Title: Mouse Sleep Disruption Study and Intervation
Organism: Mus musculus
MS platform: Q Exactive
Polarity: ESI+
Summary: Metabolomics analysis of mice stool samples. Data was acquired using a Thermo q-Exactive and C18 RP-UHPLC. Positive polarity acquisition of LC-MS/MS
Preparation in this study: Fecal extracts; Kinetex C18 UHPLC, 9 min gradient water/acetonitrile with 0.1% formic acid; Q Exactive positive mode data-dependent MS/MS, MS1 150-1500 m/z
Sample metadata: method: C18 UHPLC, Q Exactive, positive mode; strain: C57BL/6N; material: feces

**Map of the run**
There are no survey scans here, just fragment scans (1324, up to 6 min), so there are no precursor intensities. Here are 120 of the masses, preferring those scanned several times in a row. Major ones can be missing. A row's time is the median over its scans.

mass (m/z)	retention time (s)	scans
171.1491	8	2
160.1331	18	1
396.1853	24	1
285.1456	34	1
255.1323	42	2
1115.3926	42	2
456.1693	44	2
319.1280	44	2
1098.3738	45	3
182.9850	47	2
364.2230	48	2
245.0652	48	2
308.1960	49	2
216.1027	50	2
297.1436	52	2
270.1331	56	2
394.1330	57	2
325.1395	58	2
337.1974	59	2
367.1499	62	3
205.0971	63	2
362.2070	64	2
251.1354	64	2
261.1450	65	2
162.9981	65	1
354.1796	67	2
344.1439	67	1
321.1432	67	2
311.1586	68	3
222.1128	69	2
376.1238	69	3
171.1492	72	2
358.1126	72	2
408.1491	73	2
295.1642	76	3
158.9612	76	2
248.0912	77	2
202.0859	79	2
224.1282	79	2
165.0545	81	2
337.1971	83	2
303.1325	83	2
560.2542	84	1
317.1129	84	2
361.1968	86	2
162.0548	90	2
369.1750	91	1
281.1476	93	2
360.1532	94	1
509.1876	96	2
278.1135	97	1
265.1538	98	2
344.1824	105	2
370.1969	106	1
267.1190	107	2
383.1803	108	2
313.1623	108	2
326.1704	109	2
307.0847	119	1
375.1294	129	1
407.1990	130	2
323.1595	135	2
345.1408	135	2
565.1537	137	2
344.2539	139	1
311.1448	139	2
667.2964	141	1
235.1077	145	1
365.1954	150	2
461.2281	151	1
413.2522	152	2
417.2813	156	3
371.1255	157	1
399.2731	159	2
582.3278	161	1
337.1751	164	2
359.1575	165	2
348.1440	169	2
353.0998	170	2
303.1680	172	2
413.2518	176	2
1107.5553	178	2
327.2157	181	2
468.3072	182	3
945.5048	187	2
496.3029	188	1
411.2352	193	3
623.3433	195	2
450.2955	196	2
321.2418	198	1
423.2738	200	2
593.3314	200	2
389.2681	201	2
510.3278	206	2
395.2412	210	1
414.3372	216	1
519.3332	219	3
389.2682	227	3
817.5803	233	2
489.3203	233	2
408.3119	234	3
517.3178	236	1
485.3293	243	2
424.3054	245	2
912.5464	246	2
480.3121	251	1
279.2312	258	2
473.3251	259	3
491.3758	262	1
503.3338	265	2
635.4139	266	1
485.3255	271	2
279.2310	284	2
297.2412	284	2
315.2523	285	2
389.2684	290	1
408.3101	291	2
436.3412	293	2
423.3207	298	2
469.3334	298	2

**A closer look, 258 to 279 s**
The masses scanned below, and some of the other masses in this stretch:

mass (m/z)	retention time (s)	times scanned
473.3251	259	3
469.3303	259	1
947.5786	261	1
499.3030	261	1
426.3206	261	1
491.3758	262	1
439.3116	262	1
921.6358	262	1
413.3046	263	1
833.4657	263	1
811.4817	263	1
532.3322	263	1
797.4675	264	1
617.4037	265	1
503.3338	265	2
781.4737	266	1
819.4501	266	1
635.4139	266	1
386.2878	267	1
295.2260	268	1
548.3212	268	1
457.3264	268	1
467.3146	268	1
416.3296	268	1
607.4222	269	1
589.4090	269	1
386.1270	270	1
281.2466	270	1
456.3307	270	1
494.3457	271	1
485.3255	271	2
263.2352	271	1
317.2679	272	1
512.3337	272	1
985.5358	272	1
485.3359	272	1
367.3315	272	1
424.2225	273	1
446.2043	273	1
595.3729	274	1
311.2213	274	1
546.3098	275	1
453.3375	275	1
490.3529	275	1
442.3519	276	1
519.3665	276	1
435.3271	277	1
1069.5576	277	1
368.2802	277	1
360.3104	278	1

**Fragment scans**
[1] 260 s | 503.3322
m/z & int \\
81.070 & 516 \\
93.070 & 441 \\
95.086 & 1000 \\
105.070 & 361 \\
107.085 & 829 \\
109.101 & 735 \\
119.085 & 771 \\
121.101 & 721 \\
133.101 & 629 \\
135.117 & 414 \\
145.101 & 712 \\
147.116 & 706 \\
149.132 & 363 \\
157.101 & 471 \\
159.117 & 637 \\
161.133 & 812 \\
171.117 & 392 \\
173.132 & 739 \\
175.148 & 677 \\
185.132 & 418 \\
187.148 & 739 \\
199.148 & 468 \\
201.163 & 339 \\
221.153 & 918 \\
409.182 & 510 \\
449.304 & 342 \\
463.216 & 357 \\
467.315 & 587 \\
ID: Ion C30H47O6+, likely [M+H]+ of C30H46O6; structure open. (p = 0.82).
Assigned peaks: 81.070 C6H9+; 93.070 C7H9+; 95.086 C7H11+; 105.070 C8H9+; 107.085 C8H11+; 109.101 C8H13+; 119.085 C9H11+; 121.101 C9H13+; 133.101 C10H13+; 135.117 C10H15+; 145.101 C11H13+; 147.116 C11H15+; 149.132 C11H17+; 157.101 C12H13+; 159.117 C12H15+; 161.133 C12H17+; 171.117 C13H15+; 173.132 C13H17+; 175.148 C13H19+; 185.132 C14H17+; 187.148 C14H19+; 199.148 C15H19+; 201.163 C15H21+; 221.153 C14H21O2+; 449.304 C30H41O3+; 467.315 C30H43O4+

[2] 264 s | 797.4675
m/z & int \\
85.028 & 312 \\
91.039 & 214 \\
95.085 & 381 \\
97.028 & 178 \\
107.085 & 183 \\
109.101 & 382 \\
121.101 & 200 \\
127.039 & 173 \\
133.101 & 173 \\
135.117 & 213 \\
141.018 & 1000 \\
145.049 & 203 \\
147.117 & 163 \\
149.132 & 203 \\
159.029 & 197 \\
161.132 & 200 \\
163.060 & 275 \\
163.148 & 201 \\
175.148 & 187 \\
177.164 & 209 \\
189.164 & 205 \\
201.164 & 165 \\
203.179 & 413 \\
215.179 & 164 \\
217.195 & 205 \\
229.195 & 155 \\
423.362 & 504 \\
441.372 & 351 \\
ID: [M+H]+ of C42H68O14; a weak lead is Soyasaponin III, CC1(C)CC(O)C2(C)CCC3(C)C(=CCC4C5(C)CCC(OC6OC(C(=O)O)C(O)C(O)C6OC6OC(CO)C(O)C(O)C6O)C(C)(CO)C5CCC43C)C2C1 or something close to it. (p = 0.52).
Assigned peaks: 85.028 C4H5O2+; 91.039 C3H7O3+; 95.085 C7H11+; 97.028 C5H5O2+; 107.085 C8H11+; 109.101 C8H13+; 121.101 C9H13+; 127.039 C6H7O3+; 133.101 C10H13+; 135.117 C10H15+; 141.018 C6H5O4+; 145.049 C6H9O4+; 147.117 C11H15+; 149.132 C11H17+; 159.029 C6H7O5+; 161.132 C12H17+; 163.060 C6H11O5+; 163.148 C12H19+; 175.148 C13H19+; 177.164 C13H21+; 189.164 C14H21+; 201.164 C15H21+; 203.179 C15H23+; 215.179 C16H23+; 217.195 C16H25+; 229.195 C17H25+; 423.362 C30H47O+; 441.372 C30H49O2+
Candidates for C42H68O14 [M+H]+, with the chance of each: 29% Soyasaponin III, CC1(C)CC(O)C2(C)CCC3(C)C(=CCC4C5(C)CCC(OC6OC(C(=O)O)C(O)C(O)C6OC6OC(CO)C(O)C(O)C6O)C(C)(CO)C5CCC43C)C2C1; 71% other

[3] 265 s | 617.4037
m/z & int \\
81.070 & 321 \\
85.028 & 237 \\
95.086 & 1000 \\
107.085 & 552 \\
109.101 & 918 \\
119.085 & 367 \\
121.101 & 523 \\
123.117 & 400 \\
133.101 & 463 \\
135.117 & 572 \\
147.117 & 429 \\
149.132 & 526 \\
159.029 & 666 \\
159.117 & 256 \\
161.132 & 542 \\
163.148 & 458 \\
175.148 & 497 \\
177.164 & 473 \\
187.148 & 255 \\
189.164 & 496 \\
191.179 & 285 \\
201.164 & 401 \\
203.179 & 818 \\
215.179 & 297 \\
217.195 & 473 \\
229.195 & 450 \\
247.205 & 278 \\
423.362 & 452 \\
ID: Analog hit: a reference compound | CC(=O)OCC1(C)C(OC(C)=O)CCC2(C)CC3CCC4C(=CC(=O)C5C(C)(C)C(OC(C)=O)CCC45C)CC3(C)CC21 | [M+H]+ | delta +18.0106 | +H2O. That gives C36H57O8+. Suggests water added: a hydrated form, or a less dehydrated ion of the same compound. Treat the relationship as a lead only.
Assigned peaks: 81.070 C6H9+; 85.028 C4H5O2+; 95.086 C7H11+; 107.085 C8H11+; 109.101 C8H13+; 119.085 C9H11+; 121.101 C9H13+; 123.117 C9H15+; 133.101 C10H13+; 135.117 C10H15+; 147.117 C11H15+; 149.132 C11H17+; 159.029 C6H7O5+; 159.117 C12H15+; 161.132 C12H17+; 163.148 C12H19+; 175.148 C13H19+; 177.164 C13H21+; 187.148 C14H19+; 189.164 C14H21+; 191.179 C14H23+; 201.164 C15H21+; 203.179 C15H23+; 215.179 C16H23+; 217.195 C16H25+; 229.195 C17H25+; 247.205 C17H27O+; 423.362 C30H47O+

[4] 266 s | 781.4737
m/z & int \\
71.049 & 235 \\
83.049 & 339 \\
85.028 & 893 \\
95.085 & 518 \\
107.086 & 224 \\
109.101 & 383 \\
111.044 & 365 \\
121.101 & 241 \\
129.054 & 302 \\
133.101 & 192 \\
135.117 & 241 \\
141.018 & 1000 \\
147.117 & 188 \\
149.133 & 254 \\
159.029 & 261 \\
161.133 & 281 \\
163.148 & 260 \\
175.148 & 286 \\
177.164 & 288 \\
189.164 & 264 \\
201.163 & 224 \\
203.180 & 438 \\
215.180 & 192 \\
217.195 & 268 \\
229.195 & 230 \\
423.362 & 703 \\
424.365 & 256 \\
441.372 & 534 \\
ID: Ion C42H69O13+, likely [M+H]+ of C42H68O13; structure open. (p = 0.91).
Assigned peaks: 71.049 C4H7O+; 83.049 C5H7O+; 85.028 C4H5O2+; 95.085 C7H11+; 107.086 C8H11+; 109.101 C8H13+; 111.044 C6H7O2+; 121.101 C9H13+; 129.054 C6H9O3+; 133.101 C10H13+; 135.117 C10H15+; 141.018 C6H5O4+; 147.117 C11H15+; 149.133 C11H17+; 159.029 C6H7O5+; 161.133 C12H17+; 163.148 C12H19+; 175.148 C13H19+; 177.164 C13H21+; 189.164 C14H21+; 201.163 C15H21+; 203.180 C15H23+; 215.180 C16H23+; 217.195 C16H25+; 229.195 C17H25+; 423.362 C30H47O+; 441.372 C30H49O2+

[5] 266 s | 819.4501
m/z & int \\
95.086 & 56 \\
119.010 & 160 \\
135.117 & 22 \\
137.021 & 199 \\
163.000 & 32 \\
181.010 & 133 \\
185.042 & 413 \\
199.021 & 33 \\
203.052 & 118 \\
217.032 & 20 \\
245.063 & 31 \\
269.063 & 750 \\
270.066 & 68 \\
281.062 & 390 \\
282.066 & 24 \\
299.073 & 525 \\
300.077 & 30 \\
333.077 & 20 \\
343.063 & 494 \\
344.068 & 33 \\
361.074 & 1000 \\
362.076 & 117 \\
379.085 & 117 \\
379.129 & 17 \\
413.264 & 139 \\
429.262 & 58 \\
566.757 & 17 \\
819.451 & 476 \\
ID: Appears at about the same time as scan 2, and together they fit one molecule, C42H68O14, as [M+H]+ there and [M+Na]+ here. That would make the ion C42H68NaO14+.
Assigned peaks: 95.086 C7H11+; 119.010 C5H4NaO2+; 137.021 C5H6NaO3+; 181.010 C6H6NaO5+; 185.042 C6H10NaO5+; 203.052 C6H12NaO6+; 269.063 C10H14NaO7+; 281.062 C11H14NaO7+; 299.073 C11H16NaO8+; 413.264 C24H38NaO4+; 819.451 C42H68NaO14+ precursor
Candidates for C42H68O14 [M+Na]+, with the chance of each: 47% Soyasaponin III, CC1(C)CC(O)C2(C)CCC3(C)C(=CCC4C5(C)CCC(OC6OC(C(=O)O)C(O)C(O)C6OC6OC(CO)C(O)C(O)C6O)C(C)(CO)C5CCC43C)C2C1; 5% CC1(C)CCC2(CO)C(O)CC3(C)C(=CCC4C5(C)CCC(OC6OC(C(=O)O)C(O)C(O)C6OC6OC(CO)C(O)C(O)C6O)C(C)(C)C5CCC43C)C2C1; 4% CC1(C)CCC2(C(=O)O)CCC3(C)C(CCC4C5(C)CCCC(C)(OC6OC(C(=O)O)C(O)C(O)C6OC6OC(CO)C(O)C(O)C6O)C5CCC43C)C2(C)C1; 44% other

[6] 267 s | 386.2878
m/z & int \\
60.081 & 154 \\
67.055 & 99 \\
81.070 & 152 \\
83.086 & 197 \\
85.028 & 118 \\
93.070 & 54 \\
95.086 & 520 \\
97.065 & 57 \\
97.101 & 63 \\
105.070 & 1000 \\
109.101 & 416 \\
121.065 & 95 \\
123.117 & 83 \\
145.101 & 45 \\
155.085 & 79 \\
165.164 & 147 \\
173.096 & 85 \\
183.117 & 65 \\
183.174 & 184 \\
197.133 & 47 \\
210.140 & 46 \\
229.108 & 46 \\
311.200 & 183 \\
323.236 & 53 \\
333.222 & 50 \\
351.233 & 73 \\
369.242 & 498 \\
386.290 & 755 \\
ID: Ion formula C21H40NO5+; adduct and structure open. (p = 0.93).
Assigned peaks: 60.081 C3H10N+; 67.055 C5H7+; 81.070 C6H9+; 83.086 C6H11+; 85.028 C4H5O2+; 93.070 C7H9+; 95.086 C7H11+; 97.065 C6H9O+; 97.101 C7H13+; 105.070 C8H9+; 109.101 C8H13+; 121.065 C8H9O+; 123.117 C9H15+; 145.101 C11H13+; 155.085 C12H11+; 165.164 C12H21+; 173.096 C12H13O+; 183.117 C14H15+; 183.174 C12H23O+; 197.133 C15H17+; 229.108 C11H17O5+; 386.290 C21H40NO5+ precursor

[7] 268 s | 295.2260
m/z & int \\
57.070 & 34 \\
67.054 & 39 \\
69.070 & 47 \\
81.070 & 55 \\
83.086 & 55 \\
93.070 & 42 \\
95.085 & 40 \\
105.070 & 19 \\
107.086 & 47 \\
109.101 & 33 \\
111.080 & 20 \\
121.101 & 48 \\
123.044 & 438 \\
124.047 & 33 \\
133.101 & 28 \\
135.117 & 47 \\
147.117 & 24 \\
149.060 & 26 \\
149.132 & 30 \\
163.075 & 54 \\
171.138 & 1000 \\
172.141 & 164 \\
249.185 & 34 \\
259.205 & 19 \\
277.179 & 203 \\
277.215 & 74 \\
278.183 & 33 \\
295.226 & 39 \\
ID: Ion formula C18H31O3+; adduct and structure open. (p = 1.00).
Assigned peaks: 69.070 C5H9+; 81.070 C6H9+; 83.086 C6H11+; 93.070 C7H9+; 107.086 C8H11+; 121.101 C9H13+; 123.044 C7H7O2+; 135.117 C10H15+; 171.138 C10H19O2+; 277.215 C18H29O2+; 295.226 C18H31O3+ precursor

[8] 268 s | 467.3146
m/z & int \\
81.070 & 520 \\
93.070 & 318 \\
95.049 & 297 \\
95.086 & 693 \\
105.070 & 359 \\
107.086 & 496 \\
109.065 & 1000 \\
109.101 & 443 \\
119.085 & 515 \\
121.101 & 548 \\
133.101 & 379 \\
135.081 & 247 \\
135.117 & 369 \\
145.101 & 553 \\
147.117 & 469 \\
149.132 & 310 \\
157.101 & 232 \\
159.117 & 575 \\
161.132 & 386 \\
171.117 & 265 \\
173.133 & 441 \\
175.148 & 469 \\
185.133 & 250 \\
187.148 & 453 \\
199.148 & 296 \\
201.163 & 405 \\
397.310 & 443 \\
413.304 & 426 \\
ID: Elutes with scan 1, and together they fit one molecule, C30H46O6, as [M+H]+ there and [M+H-2H2O]+ here. That would make the ion C30H43O4+.
Assigned peaks: 81.070 C6H9+; 93.070 C7H9+; 95.049 C6H7O+; 95.086 C7H11+; 105.070 C8H9+; 107.086 C8H11+; 109.065 C7H9O+; 109.101 C8H13+; 119.085 C9H11+; 121.101 C9H13+; 133.101 C10H13+; 135.081 C9H11O+; 135.117 C10H15+; 145.101 C11H13+; 147.117 C11H15+; 149.132 C11H17+; 157.101 C12H13+; 159.117 C12H15+; 161.132 C12H17+; 171.117 C13H15+; 173.133 C13H17+; 175.148 C13H19+; 185.133 C14H17+; 187.148 C14H19+; 199.148 C15H19+; 201.163 C15H21+

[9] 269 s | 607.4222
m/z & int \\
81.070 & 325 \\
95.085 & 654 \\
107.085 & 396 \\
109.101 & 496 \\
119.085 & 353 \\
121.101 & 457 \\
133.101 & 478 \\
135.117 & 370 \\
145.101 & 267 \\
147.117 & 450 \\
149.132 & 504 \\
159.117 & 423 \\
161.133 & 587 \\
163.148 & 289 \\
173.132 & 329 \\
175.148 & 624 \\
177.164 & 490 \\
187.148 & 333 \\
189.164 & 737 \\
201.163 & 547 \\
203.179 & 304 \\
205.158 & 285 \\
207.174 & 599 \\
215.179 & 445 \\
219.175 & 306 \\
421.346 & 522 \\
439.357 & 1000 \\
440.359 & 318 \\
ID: Ion C35H59O8+, likely [M+H]+ of C35H58O8; structure open. (p = 0.96). Class: Prenol lipids.
Assigned peaks: 81.070 C6H9+; 95.085 C7H11+; 107.085 C8H11+; 109.101 C8H13+; 119.085 C9H11+; 121.101 C9H13+; 133.101 C10H13+; 135.117 C10H15+; 145.101 C11H13+; 147.117 C11H15+; 149.132 C11H17+; 159.117 C12H15+; 161.133 C12H17+; 163.148 C12H19+; 173.132 C13H17+; 175.148 C13H19+; 177.164 C13H21+; 187.148 C14H19+; 189.164 C14H21+; 201.163 C15H21+; 203.179 C15H23+; 205.158 C14H21O+; 207.174 C14H23O+; 215.179 C16H23+; 219.175 C15H23O+; 439.357 C30H47O2+
Candidates for C35H58O8 [M+H]+, with the chance of each: 13% CC1(C)CC2C3=CCC4C5(C)CCC(O)C(C)(CO)C5CCC4(C)C3(C)CCC2(C)C(OC2OCC(O)C(O)C2O)C1O; 5% CC1(C)CC2C3=CCC4C5(C)CCC(O)C(C)(CO)C5CCC4(C)C3(C)CCC2(C)C(O)C1OC1OCC(O)C(O)C1O; 82% other

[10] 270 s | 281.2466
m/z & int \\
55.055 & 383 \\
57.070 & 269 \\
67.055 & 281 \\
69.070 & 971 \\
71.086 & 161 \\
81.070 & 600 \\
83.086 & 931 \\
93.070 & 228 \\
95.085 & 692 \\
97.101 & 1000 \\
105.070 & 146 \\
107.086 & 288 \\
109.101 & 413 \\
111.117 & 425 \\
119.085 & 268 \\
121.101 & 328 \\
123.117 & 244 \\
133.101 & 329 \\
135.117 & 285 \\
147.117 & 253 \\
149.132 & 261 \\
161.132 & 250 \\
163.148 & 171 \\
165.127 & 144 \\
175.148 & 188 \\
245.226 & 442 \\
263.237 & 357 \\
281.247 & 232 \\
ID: Ion formula C18H33O2+; adduct and structure open. (p = 1.00). Class: Fatty Acyls.
Assigned peaks: 55.055 C4H7+; 57.070 C4H9+; 67.055 C5H7+; 69.070 C5H9+; 71.086 C5H11+; 81.070 C6H9+; 83.086 C6H11+; 93.070 C7H9+; 95.085 C7H11+; 97.101 C7H13+; 105.070 C8H9+; 107.086 C8H11+; 109.101 C8H13+; 111.117 C8H15+; 119.085 C9H11+; 121.101 C9H13+; 123.117 C9H15+; 133.101 C10H13+; 135.117 C10H15+; 147.117 C11H15+; 149.132 C11H17+; 163.148 C12H19+; 165.127 C11H17O+; 245.226 C18H29+; 263.237 C18H31O+; 281.247 C18H33O2+ precursor

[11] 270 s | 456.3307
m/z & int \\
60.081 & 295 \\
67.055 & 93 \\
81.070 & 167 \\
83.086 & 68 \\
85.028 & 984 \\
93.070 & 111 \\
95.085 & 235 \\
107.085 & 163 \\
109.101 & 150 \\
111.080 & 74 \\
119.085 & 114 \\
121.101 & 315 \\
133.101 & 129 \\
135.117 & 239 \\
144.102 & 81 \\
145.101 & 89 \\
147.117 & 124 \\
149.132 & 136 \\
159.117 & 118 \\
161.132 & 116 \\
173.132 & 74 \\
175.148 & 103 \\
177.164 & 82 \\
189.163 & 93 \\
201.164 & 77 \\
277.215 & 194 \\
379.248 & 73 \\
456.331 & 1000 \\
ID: Fragments are those of a acylcarnitine. Mass fits CAR 18:2;O2, C25H45NO6, as [M+H]+.
Assigned peaks: 60.081 C3H10N+; 67.055 C5H7+; 81.070 C6H9+; 83.086 C6H11+; 85.028 C4H5O2+; 93.070 C7H9+; 95.085 C7H11+; 107.085 C8H11+; 109.101 C8H13+; 111.080 C7H11O+; 119.085 C9H11+; 121.101 C9H13+; 133.101 C10H13+; 135.117 C10H15+; 144.102 C7H14NO2+; 145.101 C11H13+; 147.117 C11H15+; 149.132 C11H17+; 159.117 C12H15+; 161.132 C12H17+; 173.132 C13H17+; 175.148 C13H19+; 177.164 C13H21+; 189.163 C14H21+; 201.164 C15H21+; 277.215 C18H29O2+; 379.248 C22H35O5+; 456.331 C25H46NO6+ precursor

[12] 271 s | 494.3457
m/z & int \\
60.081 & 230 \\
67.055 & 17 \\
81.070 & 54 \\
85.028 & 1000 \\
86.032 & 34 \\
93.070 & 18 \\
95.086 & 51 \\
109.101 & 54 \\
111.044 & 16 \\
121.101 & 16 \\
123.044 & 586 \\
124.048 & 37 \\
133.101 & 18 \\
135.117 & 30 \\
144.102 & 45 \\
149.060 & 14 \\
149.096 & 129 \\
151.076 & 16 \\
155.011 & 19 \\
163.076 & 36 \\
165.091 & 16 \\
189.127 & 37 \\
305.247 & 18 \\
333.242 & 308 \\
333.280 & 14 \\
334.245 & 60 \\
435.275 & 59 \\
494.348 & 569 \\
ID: acylcarnitine; CAR 21:4;O2; C28H47NO6; [M+H]+.
Assigned peaks: 60.081 C3H10N+; 81.070 C6H9+; 85.028 C4H5O2+; 95.086 C7H11+; 109.101 C8H13+; 123.044 C7H7O2+; 144.102 C7H14NO2+; 149.096 C10H13O+; 333.242 C21H33O3+; 435.275 C25H39O6+; 494.348 C28H48NO6+ precursor

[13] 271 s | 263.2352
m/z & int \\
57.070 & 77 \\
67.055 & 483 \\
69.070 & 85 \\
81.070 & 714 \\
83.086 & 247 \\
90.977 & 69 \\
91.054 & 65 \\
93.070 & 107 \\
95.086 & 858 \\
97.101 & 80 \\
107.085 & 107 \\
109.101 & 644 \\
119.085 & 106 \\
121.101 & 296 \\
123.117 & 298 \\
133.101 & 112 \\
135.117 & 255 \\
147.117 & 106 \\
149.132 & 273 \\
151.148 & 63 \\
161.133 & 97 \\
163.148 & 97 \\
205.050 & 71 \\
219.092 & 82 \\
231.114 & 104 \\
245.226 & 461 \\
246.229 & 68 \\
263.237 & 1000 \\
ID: Ion formula C18H31O+; adduct and structure open. (p = 1.00). Class: Fatty Acyls.
Assigned peaks: 57.070 C4H9+; 67.055 C5H7+; 69.070 C5H9+; 81.070 C6H9+; 83.086 C6H11+; 91.054 C7H7+; 93.070 C7H9+; 95.086 C7H11+; 97.101 C7H13+; 107.085 C8H11+; 109.101 C8H13+; 119.085 C9H11+; 121.101 C9H13+; 123.117 C9H15+; 133.101 C10H13+; 135.117 C10H15+; 147.117 C11H15+; 149.132 C11H17+; 151.148 C11H19+; 161.133 C12H17+; 163.148 C12H19+; 245.226 C18H29+; 263.237 C18H31O+ precursor

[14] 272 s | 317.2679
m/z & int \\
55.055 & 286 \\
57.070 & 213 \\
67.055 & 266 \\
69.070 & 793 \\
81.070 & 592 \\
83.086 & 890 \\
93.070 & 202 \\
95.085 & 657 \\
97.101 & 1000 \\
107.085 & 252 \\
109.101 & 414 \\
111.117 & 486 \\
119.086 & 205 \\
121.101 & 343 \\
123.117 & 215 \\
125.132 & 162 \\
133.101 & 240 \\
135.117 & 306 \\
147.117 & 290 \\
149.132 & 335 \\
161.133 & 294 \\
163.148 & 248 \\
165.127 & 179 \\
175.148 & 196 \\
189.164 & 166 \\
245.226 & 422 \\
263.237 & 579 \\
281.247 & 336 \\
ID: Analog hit: 8-hydroxy-8-(3-octyloxiran-2-yl)octanoic acid | CCCCCCCCC1OC1C(O)CCCCCCC(=O)O | [M+H]+ | delta +2.0157 | +H2. Likely C18H36O4, observed as [M+H]+. The link is tentative.
Assigned peaks: 81.070 C6H9+; 83.086 C6H11+; 93.070 C7H9+; 95.085 C7H11+; 97.101 C7H13+; 107.085 C8H11+; 109.101 C8H13+; 111.117 C8H15+; 119.086 C9H11+; 121.101 C9H13+; 123.117 C9H15+; 125.132 C9H17+; 133.101 C10H13+; 135.117 C10H15+; 147.117 C11H15+; 149.132 C11H17+; 161.133 C12H17+; 163.148 C12H19+; 165.127 C11H17O+; 245.226 C18H29+; 263.237 C18H31O+; 281.247 C18H33O2+

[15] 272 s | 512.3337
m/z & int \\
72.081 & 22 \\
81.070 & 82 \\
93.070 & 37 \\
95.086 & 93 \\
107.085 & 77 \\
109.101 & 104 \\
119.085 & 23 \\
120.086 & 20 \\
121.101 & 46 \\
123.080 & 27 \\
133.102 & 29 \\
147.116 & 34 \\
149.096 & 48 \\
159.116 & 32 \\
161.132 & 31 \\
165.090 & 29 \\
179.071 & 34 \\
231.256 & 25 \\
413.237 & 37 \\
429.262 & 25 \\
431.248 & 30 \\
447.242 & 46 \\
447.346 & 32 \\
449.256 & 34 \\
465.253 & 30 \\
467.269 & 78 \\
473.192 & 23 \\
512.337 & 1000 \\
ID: Ion formula C29H47NNaO5+; adduct and structure open. This ion alone may not settle the call. (p = 0.91).
Assigned peaks: 72.081 C4H10N+; 81.070 C6H9+; 93.070 C7H9+; 95.086 C7H11+; 107.085 C8H11+; 109.101 C8H13+; 119.085 C9H11+; 121.101 C9H13+; 123.080 C8H11O+; 133.102 C10H13+; 147.116 C11H15+; 149.096 C10H13O+; 159.116 C12H15+; 161.132 C12H17+; 165.090 C10H13O2+; 179.071 C10H11O3+; 447.346 C28H47O4+; 512.337 C29H47NNaO5+ precursor

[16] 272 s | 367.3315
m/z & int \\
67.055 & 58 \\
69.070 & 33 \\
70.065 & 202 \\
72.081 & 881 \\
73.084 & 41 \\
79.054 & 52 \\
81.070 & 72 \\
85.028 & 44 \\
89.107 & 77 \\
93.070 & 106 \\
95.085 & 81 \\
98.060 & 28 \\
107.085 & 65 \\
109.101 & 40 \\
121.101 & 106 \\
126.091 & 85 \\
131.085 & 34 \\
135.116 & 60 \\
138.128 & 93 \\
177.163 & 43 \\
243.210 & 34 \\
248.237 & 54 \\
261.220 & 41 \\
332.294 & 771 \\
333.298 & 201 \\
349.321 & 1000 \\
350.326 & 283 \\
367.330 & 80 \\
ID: Ion formula C22H43N2O2+; adduct and structure open. (p = 0.99).
Assigned peaks: 67.055 C5H7+; 70.065 C4H8N+; 72.081 C4H10N+; 79.054 C6H7+; 81.070 C6H9+; 85.028 C4H5O2+; 89.107 C4H13N2+; 93.070 C7H9+; 95.085 C7H11+; 107.085 C8H11+; 109.101 C8H13+; 121.101 C9H13+; 126.091 C7H12NO+; 135.116 C10H15+; 138.128 C9H16N+; 177.163 C13H21+; 248.237 C17H30N+; 332.294 C22H38NO+; 349.321 C22H41N2O+; 367.330 C22H43N2O2+ precursor

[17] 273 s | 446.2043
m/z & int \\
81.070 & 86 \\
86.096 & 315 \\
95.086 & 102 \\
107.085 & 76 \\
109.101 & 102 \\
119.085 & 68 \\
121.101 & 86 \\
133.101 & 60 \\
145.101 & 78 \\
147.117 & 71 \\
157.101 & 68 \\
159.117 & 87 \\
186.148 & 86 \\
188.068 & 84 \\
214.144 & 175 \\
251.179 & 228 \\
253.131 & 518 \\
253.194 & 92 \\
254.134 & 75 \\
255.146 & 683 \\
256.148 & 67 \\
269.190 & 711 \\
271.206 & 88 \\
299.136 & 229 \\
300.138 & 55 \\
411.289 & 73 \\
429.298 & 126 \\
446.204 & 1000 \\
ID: Ion formula probably C24H29N3NaO4+. (p = 0.65).
Assigned peaks: 81.070 C6H9+; 86.096 C5H12N+; 95.086 C7H11+; 107.085 C8H11+; 109.101 C8H13+; 119.085 C9H11+; 121.101 C9H13+; 133.101 C10H13+; 145.101 C11H13+; 147.117 C11H15+; 157.101 C12H13+; 159.117 C12H15+; 186.148 C10H20NO2+; 188.068 C9H11NNaO2+; 214.144 C11H20NO3+; 251.179 C19H23+; 253.131 C14H18N2NaO+; 253.194 C19H25+; 255.146 C14H20N2NaO+; 269.190 C19H25O+; 271.206 C19H27O+; 299.136 C15H20N2NaO3+; 446.204 C24H29N3NaO4+ precursor

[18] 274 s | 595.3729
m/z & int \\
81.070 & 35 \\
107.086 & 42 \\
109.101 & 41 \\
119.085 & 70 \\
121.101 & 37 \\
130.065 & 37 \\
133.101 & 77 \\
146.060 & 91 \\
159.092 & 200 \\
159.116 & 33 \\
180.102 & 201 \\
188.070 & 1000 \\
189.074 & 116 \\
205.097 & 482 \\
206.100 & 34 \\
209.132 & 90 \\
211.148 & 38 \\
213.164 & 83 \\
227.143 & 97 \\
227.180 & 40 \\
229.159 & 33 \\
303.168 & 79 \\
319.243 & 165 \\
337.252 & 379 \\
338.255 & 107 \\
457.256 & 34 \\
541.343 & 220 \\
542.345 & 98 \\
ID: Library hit: Trp-CA; C35H50N2O6; [M+H]+; CC(CCC(=O)NC(Cc1c[nH]c2ccccc12)C(=O)O)C1CCC2C3C(O)CC4CC(O)CCC4(C)C3CC(O)C12C. No standard was run, so an isomer is possible.
Assigned peaks: 107.086 C8H11+; 119.085 C9H11+; 130.065 C9H8N+ indolylmethyl (quinolinium); 133.101 C10H13+; 146.060 C9H8NO+; 159.092 C10H11N2+ tryptophan immonium; 159.116 C12H15+; 188.070 C11H10NO2+ from *C(Cc1c[nH]c2ccccc12)C(=O)O; 205.097 C11H13N2O2+ from *NC(Cc1c[nH]c2ccccc12)C(=O)O; 209.132 C16H17+; 211.148 C16H19+; 213.164 C16H21+; 227.143 C16H19O+; 227.180 C17H23+; 229.159 C16H21O+; 319.243 C24H31+; 337.252 C24H33O+; 541.343 C35H45N2O3+

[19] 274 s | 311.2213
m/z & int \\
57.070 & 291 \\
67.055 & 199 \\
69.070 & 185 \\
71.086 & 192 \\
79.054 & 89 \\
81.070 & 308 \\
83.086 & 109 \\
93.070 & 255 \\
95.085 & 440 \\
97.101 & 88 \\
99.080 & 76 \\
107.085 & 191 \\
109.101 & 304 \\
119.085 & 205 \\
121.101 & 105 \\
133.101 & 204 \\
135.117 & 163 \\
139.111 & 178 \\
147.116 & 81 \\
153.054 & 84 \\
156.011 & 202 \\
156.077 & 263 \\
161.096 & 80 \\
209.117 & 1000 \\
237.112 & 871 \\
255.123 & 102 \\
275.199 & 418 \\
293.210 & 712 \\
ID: Ion formula C18H31O4+; adduct and structure open. (p = 1.00).
Assigned peaks: 57.070 C4H9+; 67.055 C5H7+; 69.070 C5H9+; 71.086 C5H11+; 79.054 C6H7+; 81.070 C6H9+; 83.086 C6H11+; 93.070 C7H9+; 95.085 C7H11+; 97.101 C7H13+; 99.080 C6H11O+; 107.085 C8H11+; 109.101 C8H13+; 119.085 C9H11+; 121.101 C9H13+; 133.101 C10H13+; 135.117 C10H15+; 139.111 C9H15O+; 147.116 C11H15+; 153.054 C8H9O3+; 161.096 C11H13O+; 209.117 C12H17O3+; 275.199 C18H27O2+; 293.210 C18H29O3+

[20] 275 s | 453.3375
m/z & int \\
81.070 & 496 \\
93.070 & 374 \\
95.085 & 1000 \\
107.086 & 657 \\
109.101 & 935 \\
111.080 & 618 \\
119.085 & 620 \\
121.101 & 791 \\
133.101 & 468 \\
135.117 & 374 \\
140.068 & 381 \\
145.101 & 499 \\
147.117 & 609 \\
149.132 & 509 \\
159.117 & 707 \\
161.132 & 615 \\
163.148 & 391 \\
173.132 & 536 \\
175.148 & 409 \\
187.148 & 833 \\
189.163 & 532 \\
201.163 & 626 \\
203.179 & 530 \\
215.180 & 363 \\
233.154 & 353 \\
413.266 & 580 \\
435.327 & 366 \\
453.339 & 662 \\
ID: Ion formula C30H45O3+; adduct and structure open. (p = 1.00).
Assigned peaks: 81.070 C6H9+; 93.070 C7H9+; 95.085 C7H11+; 107.086 C8H11+; 109.101 C8H13+; 111.080 C7H11O+; 119.085 C9H11+; 121.101 C9H13+; 133.101 C10H13+; 135.117 C10H15+; 145.101 C11H13+; 147.117 C11H15+; 149.132 C11H17+; 159.117 C12H15+; 161.132 C12H17+; 163.148 C12H19+; 173.132 C13H17+; 175.148 C13H19+; 187.148 C14H19+; 189.163 C14H21+; 201.163 C15H21+; 203.179 C15H23+; 215.180 C16H23+; 233.154 C15H21O2+; 435.327 C30H43O2+; 453.339 C30H45O3+ precursor

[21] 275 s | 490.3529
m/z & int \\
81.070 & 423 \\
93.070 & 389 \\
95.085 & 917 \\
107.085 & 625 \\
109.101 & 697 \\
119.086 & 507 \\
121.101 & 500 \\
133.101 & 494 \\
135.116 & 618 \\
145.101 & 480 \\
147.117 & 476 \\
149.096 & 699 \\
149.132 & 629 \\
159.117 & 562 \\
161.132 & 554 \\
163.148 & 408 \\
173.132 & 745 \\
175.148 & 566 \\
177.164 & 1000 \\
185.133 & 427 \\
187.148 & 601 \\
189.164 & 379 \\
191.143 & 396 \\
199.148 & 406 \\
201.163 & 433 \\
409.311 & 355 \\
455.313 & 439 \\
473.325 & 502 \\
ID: Ion C29H48NO5+, likely [M+NH4]+ of C29H44O5; structure open. (p = 0.91).
Assigned peaks: 81.070 C6H9+; 93.070 C7H9+; 95.085 C7H11+; 107.085 C8H11+; 109.101 C8H13+; 119.086 C9H11+; 121.101 C9H13+; 133.101 C10H13+; 135.116 C10H15+; 145.101 C11H13+; 147.117 C11H15+; 149.096 C10H13O+; 149.132 C11H17+; 159.117 C12H15+; 161.132 C12H17+; 163.148 C12H19+; 173.132 C13H17+; 175.148 C13H19+; 177.164 C13H21+; 185.133 C14H17+; 187.148 C14H19+; 189.164 C14H21+; 191.143 C13H19O+; 199.148 C15H19+; 201.163 C15H21+; 409.311 C28H41O2+; 455.313 C29H43O4+; 473.325 C29H45O5+

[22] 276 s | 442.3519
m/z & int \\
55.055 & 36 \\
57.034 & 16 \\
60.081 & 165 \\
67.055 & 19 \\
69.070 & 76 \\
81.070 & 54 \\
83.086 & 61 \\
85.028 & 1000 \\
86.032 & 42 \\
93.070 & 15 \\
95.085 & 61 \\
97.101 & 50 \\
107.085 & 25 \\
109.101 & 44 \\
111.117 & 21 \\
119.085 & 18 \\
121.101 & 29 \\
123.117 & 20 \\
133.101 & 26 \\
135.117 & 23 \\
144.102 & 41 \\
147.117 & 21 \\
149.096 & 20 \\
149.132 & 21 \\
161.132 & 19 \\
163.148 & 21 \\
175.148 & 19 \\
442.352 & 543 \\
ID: Level 3: CAR 18:1;O | C25H47NO5 | [M+H]+.
Assigned peaks: 60.081 C3H10N+; 69.070 C5H9+; 81.070 C6H9+; 83.086 C6H11+; 85.028 C4H5O2+; 95.085 C7H11+; 97.101 C7H13+; 109.101 C8H13+; 144.102 C7H14NO2+; 442.352 C25H48NO5+ precursor

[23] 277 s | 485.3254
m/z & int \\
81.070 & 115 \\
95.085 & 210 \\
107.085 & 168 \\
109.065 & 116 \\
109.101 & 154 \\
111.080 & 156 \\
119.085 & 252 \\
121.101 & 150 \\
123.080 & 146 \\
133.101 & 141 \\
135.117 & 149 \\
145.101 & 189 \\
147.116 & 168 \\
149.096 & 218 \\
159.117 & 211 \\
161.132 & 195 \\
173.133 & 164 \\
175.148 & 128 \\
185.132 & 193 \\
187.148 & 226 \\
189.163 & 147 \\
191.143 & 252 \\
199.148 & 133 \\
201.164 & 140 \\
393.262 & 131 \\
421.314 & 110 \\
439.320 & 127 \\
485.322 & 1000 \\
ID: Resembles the [M+H-H2O]+ spectrum of Asiatic Acid (CC1CCC2(C(=O)O)CCC3(C)C(=CCC4C5(C)CC(O)C(O)C(C)(CO)C5CCC43C)C2C1C, m/z 471.3469); the precursor differs by +O -H2. That gives C30H45O5+. The scaffold is a hypothesis.
Assigned peaks: 81.070 C6H9+; 95.085 C7H11+; 107.085 C8H11+; 109.065 C7H9O+; 109.101 C8H13+; 119.085 C9H11+; 121.101 C9H13+; 123.080 C8H11O+; 133.101 C10H13+; 135.117 C10H15+; 145.101 C11H13+; 147.116 C11H15+; 149.096 C10H13O+; 159.117 C12H15+; 161.132 C12H17+; 173.133 C13H17+; 175.148 C13H19+; 187.148 C14H19+; 189.163 C14H21+; 191.143 C13H19O+; 199.148 C15H19+; 201.164 C15H21+; 439.320 C29H43O3+; 485.322 C30H45O5+ precursor

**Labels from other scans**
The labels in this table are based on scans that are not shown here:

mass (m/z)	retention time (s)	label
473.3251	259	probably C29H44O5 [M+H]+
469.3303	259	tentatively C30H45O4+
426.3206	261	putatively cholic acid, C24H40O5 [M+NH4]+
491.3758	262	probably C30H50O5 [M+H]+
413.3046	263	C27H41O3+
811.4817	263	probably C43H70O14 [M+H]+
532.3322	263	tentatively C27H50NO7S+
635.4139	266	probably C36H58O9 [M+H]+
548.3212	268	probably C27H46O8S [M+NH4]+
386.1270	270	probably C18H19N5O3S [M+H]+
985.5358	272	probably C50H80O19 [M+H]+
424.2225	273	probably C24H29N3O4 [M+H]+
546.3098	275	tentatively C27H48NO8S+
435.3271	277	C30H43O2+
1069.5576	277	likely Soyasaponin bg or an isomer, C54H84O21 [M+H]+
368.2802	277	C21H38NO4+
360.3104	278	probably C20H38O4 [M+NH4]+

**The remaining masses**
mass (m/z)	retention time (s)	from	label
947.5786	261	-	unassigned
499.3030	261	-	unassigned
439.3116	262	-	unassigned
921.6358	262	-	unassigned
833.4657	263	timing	probably [M+Na]+ of the molecule that gives 811.4817 (C43H70O14)
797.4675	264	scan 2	tentatively Soyasaponin III or an isomer, C42H68O14 [M+H]+
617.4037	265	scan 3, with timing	probably [M+H-H2O]+ of the molecule that gives 635.4139 (C36H58O9)
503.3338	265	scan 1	probably C30H46O6 [M+H]+
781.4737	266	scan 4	probably C42H68O13 [M+H]+
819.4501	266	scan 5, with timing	probably [M+Na]+ of the molecule that gives 797.4675 (tentatively Soyasaponin III or an isomer)
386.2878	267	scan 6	C21H40NO5+
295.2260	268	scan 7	C18H31O3+
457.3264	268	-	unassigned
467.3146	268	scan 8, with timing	probably [M+H-2H2O]+ of the molecule that gives 503.3338 (C30H46O6)
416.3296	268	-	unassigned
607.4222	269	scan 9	probably C35H58O8 [M+H]+
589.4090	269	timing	probably [M+H-H2O]+ of the molecule that gives 607.4222 (C35H58O8)
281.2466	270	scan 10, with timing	probably [M+H-2H2O]+ of the molecule that gives 317.2679 (C18H36O4)
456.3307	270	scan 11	CAR 18:2;O2, C25H45NO6 [M+H]+
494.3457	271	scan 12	CAR 21:4;O2, C28H47NO6 [M+H]+
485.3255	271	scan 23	C30H45O5+
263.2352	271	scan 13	C18H31O+
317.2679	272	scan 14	probably C18H36O4 [M+H]+
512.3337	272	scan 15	probably C29H47NNaO5+
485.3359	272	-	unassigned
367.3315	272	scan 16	C22H43N2O2+
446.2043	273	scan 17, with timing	probably [M+Na]+ of the molecule that gives 424.2225 (C24H29N3O4)
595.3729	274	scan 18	putatively Trp-CA, C35H50N2O6 [M+H]+
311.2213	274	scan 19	C18H31O4+
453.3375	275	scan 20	C30H45O3+
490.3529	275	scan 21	probably C29H44O5 [M+NH4]+
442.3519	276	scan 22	CAR 18:1;O, C25H47NO5 [M+H]+
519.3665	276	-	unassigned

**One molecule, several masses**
- At 263 s, 2 masses probably come from one molecule, C43H70O14: 811.4817 [M+H]+ and 833.4657 [M+Na]+.
- At 264 s, 2 masses probably come from one molecule, tentatively Soyasaponin III or an isomer (C42H68O14): 797.4675 [M+H]+ and 819.4501 [M+Na]+.
- At 265 s, 2 masses probably come from one molecule, C30H46O6: 503.3338 [M+H]+ and 467.3146 [M+H-2H2O]+.
- At 266 s, 2 masses probably come from one molecule, C36H58O9: 635.4139 [M+H]+ and 617.4037 [M+H-H2O]+.
- At 269 s, 2 masses probably come from one molecule, C35H58O8: 607.4222 [M+H]+ and 589.4090 [M+H-H2O]+.
- At 272 s, 2 masses probably come from one molecule, C18H36O4: 317.2679 [M+H]+ and 281.2466 [M+H-2H2O]+.
- At 273 s, 2 masses probably come from one molecule, C24H29N3O4: 424.2225 [M+H]+ and 446.2043 [M+Na]+.